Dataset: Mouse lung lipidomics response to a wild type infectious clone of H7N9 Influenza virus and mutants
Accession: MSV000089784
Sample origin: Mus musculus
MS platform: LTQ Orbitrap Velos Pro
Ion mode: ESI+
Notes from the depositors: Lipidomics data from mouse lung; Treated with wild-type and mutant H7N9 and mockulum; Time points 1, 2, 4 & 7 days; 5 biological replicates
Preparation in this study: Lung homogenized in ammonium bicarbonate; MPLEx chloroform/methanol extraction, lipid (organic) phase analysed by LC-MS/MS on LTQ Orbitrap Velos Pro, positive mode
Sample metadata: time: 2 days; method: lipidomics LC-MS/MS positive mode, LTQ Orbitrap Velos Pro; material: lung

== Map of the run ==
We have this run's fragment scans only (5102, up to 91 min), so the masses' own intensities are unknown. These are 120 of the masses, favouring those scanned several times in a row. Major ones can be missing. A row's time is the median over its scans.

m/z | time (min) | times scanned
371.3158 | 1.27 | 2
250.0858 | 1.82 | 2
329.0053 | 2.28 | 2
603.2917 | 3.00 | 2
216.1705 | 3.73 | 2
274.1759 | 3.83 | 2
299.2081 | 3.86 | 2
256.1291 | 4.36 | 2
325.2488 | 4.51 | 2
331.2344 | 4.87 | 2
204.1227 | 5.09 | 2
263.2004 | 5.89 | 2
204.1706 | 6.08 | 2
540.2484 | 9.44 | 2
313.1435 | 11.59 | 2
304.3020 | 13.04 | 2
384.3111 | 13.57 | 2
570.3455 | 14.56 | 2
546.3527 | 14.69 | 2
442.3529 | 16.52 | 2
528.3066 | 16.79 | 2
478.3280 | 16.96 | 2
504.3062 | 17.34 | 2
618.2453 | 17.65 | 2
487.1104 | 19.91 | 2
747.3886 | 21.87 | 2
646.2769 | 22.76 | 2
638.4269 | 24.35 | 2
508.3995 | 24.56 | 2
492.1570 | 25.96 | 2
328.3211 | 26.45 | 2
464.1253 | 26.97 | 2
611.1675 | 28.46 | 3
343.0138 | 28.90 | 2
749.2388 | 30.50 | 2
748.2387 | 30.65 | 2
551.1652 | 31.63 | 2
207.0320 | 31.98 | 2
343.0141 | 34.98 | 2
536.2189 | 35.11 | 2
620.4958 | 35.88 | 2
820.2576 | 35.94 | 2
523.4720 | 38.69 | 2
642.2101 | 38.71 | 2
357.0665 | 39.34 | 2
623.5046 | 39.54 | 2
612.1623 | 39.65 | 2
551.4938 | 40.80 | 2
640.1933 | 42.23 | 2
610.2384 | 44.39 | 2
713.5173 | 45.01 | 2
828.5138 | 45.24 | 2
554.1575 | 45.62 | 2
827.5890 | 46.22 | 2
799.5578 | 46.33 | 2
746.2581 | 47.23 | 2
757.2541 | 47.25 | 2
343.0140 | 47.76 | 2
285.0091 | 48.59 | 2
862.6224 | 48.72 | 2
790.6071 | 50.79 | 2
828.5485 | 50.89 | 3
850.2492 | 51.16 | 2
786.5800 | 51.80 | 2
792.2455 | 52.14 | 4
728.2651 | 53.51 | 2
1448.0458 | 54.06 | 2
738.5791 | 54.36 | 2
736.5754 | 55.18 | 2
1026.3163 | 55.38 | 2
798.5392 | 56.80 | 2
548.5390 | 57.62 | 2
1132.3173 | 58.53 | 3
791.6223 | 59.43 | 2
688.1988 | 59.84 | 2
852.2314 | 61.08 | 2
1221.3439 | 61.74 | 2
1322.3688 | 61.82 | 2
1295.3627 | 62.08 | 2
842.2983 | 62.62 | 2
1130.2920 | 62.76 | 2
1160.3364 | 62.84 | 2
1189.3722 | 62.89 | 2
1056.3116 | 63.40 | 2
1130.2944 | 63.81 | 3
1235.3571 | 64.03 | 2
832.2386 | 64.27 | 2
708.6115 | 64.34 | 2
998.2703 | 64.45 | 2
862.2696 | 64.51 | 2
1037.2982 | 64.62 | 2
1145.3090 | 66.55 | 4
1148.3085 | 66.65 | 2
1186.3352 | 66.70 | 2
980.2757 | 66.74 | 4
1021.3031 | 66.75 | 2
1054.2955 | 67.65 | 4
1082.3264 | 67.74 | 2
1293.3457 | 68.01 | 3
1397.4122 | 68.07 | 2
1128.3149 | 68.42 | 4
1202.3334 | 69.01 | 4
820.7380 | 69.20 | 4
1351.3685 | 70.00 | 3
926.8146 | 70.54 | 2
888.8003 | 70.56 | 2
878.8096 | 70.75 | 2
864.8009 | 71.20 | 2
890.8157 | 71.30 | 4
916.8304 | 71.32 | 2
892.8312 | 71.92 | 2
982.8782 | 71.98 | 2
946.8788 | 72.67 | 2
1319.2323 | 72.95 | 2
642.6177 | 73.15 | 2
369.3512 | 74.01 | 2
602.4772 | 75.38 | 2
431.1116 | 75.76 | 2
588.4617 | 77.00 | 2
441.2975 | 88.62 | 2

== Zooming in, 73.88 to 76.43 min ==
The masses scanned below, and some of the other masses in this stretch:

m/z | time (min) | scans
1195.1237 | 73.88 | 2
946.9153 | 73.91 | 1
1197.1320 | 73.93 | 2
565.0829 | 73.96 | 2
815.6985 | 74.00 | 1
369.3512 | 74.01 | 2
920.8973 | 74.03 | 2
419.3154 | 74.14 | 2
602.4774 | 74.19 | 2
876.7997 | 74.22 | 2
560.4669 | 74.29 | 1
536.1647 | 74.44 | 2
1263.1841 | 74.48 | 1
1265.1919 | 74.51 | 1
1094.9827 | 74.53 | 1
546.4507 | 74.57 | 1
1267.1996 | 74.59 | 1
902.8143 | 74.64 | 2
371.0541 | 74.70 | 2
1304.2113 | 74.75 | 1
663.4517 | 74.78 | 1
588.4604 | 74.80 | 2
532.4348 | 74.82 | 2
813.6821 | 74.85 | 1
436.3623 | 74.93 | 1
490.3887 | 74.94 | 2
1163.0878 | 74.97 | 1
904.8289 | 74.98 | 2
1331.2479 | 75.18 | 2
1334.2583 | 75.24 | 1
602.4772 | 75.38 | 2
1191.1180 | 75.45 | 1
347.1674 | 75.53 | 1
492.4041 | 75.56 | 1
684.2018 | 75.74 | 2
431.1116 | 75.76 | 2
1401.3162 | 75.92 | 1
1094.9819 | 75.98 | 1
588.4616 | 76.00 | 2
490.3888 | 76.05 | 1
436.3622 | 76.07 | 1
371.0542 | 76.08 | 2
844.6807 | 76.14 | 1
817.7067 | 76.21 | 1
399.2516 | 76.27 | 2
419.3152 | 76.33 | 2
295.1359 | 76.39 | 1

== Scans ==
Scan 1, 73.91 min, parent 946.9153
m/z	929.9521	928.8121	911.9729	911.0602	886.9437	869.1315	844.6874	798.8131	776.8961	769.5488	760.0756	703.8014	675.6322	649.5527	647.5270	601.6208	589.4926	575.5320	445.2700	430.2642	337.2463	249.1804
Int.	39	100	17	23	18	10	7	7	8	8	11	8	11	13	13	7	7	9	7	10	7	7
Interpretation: Best ion formula, uncertain: C61H120NO5+. A better scan would help confirm this.

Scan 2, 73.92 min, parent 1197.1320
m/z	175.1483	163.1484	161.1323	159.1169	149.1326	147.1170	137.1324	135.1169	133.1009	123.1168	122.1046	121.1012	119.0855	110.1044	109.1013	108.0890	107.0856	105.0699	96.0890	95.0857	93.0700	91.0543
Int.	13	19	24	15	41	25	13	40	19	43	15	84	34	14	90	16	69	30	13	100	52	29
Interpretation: By mass alone: 163.1484 C12H19+, 161.1323 C12H17+, 159.1169 C12H15+, 149.1326 C11H17+, 147.1170 C11H15+, 137.1324 C10H17+, 135.1169 C10H15+, 133.1009 C10H13+, 123.1168 C9H15+, 121.1012 C9H13+, 119.0855 C9H11+, 109.1013 C8H13+, 107.0856 C8H11+, 105.0699 C8H9+, 95.0857 C7H11+, 93.0700 C7H9+, 91.0543 C7H7+. Commonly read as 91.0543 (benzyl or tropylium), though other structures fit.

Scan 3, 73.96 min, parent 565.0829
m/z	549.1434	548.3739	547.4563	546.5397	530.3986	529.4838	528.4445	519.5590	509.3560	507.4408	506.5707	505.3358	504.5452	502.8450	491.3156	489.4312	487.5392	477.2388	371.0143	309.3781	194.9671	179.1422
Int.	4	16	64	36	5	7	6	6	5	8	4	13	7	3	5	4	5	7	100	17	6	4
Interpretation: Best ion formula, uncertain: C16H27N2O16P2+. A better scan would help confirm this.

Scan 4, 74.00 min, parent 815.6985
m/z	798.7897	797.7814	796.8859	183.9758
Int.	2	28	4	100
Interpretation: Best ion formula, uncertain: C47H96N2O6P+.

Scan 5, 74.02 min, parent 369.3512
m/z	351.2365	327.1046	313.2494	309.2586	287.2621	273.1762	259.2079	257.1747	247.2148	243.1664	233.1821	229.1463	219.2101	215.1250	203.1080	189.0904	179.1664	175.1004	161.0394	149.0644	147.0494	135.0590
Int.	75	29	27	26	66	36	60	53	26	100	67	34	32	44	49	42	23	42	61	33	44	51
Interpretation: Ion formula C27H45+; adduct and structure open. A better scan would help confirm this. Much of the strong signal is not assigned to this ion.

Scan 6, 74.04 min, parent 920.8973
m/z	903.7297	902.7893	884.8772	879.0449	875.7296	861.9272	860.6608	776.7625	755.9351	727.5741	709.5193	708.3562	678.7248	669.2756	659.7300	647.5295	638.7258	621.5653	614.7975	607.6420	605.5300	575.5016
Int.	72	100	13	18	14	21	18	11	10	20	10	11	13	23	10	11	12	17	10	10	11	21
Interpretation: Best ion formula, uncertain: C59H118NO5+. A better scan would help confirm this.

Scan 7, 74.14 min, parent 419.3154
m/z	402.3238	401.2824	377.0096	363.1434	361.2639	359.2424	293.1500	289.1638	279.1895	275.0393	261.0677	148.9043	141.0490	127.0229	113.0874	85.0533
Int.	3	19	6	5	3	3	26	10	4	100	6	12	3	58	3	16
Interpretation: Ion formula C26H43O4+; adduct and structure open. A better scan would help confirm this. Much of the strong signal is not assigned to this ion.

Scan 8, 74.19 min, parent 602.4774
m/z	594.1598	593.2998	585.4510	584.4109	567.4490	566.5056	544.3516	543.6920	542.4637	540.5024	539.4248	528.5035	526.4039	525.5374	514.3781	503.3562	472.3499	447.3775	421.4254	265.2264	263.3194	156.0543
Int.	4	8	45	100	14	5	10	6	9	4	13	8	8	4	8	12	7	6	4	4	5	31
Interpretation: Best ion formula, uncertain: C37H64NO5+.

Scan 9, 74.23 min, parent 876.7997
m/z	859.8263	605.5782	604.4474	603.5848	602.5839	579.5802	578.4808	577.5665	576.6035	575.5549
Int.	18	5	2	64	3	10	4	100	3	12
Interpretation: Ion formula C55H106NO6+; adduct and structure open. A better scan would help confirm this.

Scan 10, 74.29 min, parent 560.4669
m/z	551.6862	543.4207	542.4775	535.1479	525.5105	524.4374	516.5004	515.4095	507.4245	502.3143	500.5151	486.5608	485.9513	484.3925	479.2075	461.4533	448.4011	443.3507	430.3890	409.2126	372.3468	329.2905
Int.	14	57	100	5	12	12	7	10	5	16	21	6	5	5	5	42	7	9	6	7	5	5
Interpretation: Best ion formula, uncertain: C35H62NO4+. A better scan would help confirm this. Much of the strong signal is not assigned to this ion.

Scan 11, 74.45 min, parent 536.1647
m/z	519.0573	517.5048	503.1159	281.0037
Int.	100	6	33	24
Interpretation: Likely siloxane background ion. A better scan would help confirm this.

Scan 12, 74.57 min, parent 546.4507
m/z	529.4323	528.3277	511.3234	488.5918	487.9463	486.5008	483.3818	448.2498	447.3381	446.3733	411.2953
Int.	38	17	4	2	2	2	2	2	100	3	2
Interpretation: Best ion formula, uncertain: C34H60NO4+.

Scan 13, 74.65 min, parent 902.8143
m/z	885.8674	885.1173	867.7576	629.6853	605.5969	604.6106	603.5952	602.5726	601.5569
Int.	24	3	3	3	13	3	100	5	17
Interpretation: Best ion formula, uncertain: C57H108NO6+.
Peak formulas, by exact mass:
- 602.5726: C36H76NO5+
- 601.5569: C40H73O3+

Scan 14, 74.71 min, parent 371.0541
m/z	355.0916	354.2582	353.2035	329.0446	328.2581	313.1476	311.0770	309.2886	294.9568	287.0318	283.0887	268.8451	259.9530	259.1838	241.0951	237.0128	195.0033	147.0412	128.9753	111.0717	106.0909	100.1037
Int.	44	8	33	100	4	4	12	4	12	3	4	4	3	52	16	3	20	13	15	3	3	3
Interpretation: Likely metal adduct ion. A better scan would help confirm this.

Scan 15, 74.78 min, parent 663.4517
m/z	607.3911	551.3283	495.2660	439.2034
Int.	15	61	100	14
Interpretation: Likely Tris(2,4-di-tert-butylphenyl)phosphate, CC(C)(C)c1ccc(OP(=O)(Oc2ccc(C(C)(C)C)cc2C(C)(C)C)Oc2ccc(C(C)(C)C)cc2C(C)(C)C)c(C(C)(C)C)c1 (C42H63O4P, [M+H]+). Class: Organic phosphoric acids and derivatives.
Chance of each structure for C42H63O4P [M+H]+:
- Tris(2,4-di-tert-butylphenyl)phosphate, CC(C)(C)c1ccc(OP(=O)(Oc2ccc(C(C)(C)C)cc2C(C)(C)C)Oc2ccc(C(C)(C)C)cc2C(C)(C)C)c(C(C)(C)C)c1 (0.80)
- tris(3,5-ditert-butylphenyl) phosphate, CC(C)(C)c1cc(OP(=O)(Oc2cc(C(C)(C)C)cc(C(C)(C)C)c2)Oc2cc(C(C)(C)C)cc(C(C)(C)C)c2)cc(C(C)(C)C)c1 (0.04)
- not listed (0.16)
Peak formulas, by exact mass:
- 607.3911: C38H56O4P+
- 551.3283: C34H48O4P+
- 495.2660: C30H40O4P+
- 439.2034: C26H32O4P+

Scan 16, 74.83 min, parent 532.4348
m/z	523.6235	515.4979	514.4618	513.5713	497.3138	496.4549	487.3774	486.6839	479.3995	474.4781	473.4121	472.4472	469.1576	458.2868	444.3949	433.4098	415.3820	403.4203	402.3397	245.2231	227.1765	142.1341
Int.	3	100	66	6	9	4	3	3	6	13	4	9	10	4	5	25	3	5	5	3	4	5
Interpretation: Best ion formula, uncertain: C33H58NO4+. A better scan would help confirm this. Much of the strong signal is not assigned to this ion.

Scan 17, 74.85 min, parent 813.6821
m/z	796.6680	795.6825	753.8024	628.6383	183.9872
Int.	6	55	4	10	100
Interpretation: Best ion formula, uncertain: C47H94N2O6P+.

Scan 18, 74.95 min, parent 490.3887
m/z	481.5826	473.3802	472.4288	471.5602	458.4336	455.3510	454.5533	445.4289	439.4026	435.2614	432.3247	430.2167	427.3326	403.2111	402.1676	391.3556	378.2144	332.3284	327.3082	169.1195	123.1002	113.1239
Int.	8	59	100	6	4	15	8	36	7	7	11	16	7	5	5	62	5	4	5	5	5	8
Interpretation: Best ion formula, uncertain: C30H52NO4+.

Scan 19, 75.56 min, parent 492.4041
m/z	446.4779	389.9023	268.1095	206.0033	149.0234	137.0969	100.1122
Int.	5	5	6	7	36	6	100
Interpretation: Best ion formula, uncertain: C30H54NO4+.
Peak formulas, by exact mass:
- 149.0234: C8H5O3+
- 137.0969: C9H13O+

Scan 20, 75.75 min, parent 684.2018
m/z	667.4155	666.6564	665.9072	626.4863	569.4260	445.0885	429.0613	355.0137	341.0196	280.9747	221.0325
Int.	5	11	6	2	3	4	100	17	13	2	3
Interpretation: Likely siloxane background ion. A better scan would help confirm this.

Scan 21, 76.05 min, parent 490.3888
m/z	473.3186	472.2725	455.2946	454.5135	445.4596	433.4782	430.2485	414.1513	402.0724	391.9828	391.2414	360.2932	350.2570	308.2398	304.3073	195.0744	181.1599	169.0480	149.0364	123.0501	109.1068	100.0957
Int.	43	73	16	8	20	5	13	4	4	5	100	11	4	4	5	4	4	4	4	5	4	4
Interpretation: Best ion formula, uncertain: C30H52NO4+. Much of the strong signal is not assigned to this ion.

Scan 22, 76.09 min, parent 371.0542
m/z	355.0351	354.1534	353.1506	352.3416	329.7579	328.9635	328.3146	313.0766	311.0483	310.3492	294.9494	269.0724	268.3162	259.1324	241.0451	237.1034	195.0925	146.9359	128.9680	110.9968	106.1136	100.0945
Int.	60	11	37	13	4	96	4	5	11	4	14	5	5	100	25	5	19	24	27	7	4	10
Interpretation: Likely metal adduct ion. A better scan would help confirm this.

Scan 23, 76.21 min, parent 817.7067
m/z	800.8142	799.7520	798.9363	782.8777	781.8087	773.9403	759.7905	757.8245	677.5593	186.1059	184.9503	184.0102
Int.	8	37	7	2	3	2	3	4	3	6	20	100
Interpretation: Best ion formula, uncertain: C47H96N2O6P+. What was isolated is the M+2 isotope of that ion.

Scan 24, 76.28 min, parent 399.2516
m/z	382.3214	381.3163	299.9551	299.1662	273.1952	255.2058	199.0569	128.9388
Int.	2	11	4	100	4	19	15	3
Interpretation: Ion formula C18H40O7P+; adduct and structure open. A better scan would help confirm this. Much of the strong signal is not assigned to this ion.

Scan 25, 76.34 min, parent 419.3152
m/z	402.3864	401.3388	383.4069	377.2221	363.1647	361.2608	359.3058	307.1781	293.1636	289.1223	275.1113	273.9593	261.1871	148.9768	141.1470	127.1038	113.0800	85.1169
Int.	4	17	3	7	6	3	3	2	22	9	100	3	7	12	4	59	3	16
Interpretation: Ion formula C26H43O4+; adduct and structure open. A better scan would help confirm this. Much of the strong signal is not assigned to this ion.

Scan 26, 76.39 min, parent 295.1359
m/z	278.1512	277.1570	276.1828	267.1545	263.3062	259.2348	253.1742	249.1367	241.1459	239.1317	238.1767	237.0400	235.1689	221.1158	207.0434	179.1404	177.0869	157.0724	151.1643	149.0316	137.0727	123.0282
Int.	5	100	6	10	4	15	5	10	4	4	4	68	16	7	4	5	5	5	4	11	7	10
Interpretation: Likely siloxane background ion. A better scan would help confirm this.

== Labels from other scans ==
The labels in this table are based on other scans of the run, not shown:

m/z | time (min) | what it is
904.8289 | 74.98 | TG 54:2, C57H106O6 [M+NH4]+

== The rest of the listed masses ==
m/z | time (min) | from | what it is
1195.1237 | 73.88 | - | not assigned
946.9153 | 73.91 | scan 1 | tentatively C61H120NO5+
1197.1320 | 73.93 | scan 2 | not assigned
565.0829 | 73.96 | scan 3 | tentatively C16H27N2O16P2+
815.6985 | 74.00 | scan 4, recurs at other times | tentatively C47H96N2O6P+ (perhaps background, or a peak's tail)
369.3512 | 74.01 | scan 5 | probably C27H45+ (the spectrum may be mixed)
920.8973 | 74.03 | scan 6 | tentatively C59H118NO5+
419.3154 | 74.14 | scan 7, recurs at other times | probably C26H43O4+ (the spectrum may be mixed) (perhaps background, or a peak's tail)
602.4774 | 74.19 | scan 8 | tentatively C37H64NO5+
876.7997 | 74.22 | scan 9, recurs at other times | probably C55H106NO6+ (perhaps background, or a peak's tail)
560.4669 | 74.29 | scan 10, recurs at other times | tentatively C35H62NO4+ (the spectrum may be mixed) (perhaps background, or a peak's tail)
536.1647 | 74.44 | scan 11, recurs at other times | probably a siloxane background ion (perhaps background, or a peak's tail)
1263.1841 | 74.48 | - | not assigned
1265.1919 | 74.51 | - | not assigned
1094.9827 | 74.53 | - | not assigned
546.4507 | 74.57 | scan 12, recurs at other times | tentatively C34H60NO4+ (perhaps background, or a peak's tail)
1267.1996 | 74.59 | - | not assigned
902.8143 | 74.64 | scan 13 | tentatively C57H108NO6+
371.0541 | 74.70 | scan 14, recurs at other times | probably a metal adduct ion (perhaps background, or a peak's tail)
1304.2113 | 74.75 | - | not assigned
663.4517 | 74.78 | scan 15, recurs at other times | likely Tris(2,4-di-tert-butylphenyl)phosphate, C42H63O4P [M+H]+, usually a lab contaminant (perhaps background, or a peak's tail)
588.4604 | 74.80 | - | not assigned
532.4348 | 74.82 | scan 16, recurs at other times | tentatively C33H58NO4+ (the spectrum may be mixed) (perhaps background, or a peak's tail)
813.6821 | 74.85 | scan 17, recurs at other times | tentatively C47H94N2O6P+ (perhaps background, or a peak's tail)
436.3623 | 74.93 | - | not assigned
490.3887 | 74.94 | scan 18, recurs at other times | tentatively C30H52NO4+ (perhaps background, or a peak's tail)
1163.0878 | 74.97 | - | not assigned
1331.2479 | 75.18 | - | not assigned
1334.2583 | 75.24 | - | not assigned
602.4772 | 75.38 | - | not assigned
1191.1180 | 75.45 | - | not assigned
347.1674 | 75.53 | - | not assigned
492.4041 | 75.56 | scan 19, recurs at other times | tentatively C30H54NO4+ (perhaps background, or a peak's tail)
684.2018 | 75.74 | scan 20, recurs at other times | probably a siloxane background ion (perhaps background, or a peak's tail)
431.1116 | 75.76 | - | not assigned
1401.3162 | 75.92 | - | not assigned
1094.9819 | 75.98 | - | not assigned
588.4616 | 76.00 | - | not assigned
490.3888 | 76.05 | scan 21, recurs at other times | tentatively C30H52NO4+ (the spectrum may be mixed) (perhaps background, or a peak's tail)
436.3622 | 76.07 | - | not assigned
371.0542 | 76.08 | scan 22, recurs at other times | probably a metal adduct ion (perhaps background, or a peak's tail)
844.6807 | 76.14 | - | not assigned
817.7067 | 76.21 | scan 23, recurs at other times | perhaps an isotope peak of C47H96N2O6P+ (perhaps background, or a peak's tail)
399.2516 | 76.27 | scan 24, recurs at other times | probably C18H40O7P+ (the spectrum may be mixed) (perhaps background, or a peak's tail)
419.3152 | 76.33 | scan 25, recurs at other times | probably C26H43O4+ (the spectrum may be mixed) (perhaps background, or a peak's tail)
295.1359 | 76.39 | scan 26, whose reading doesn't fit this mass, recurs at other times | not assigned (perhaps background, or a peak's tail)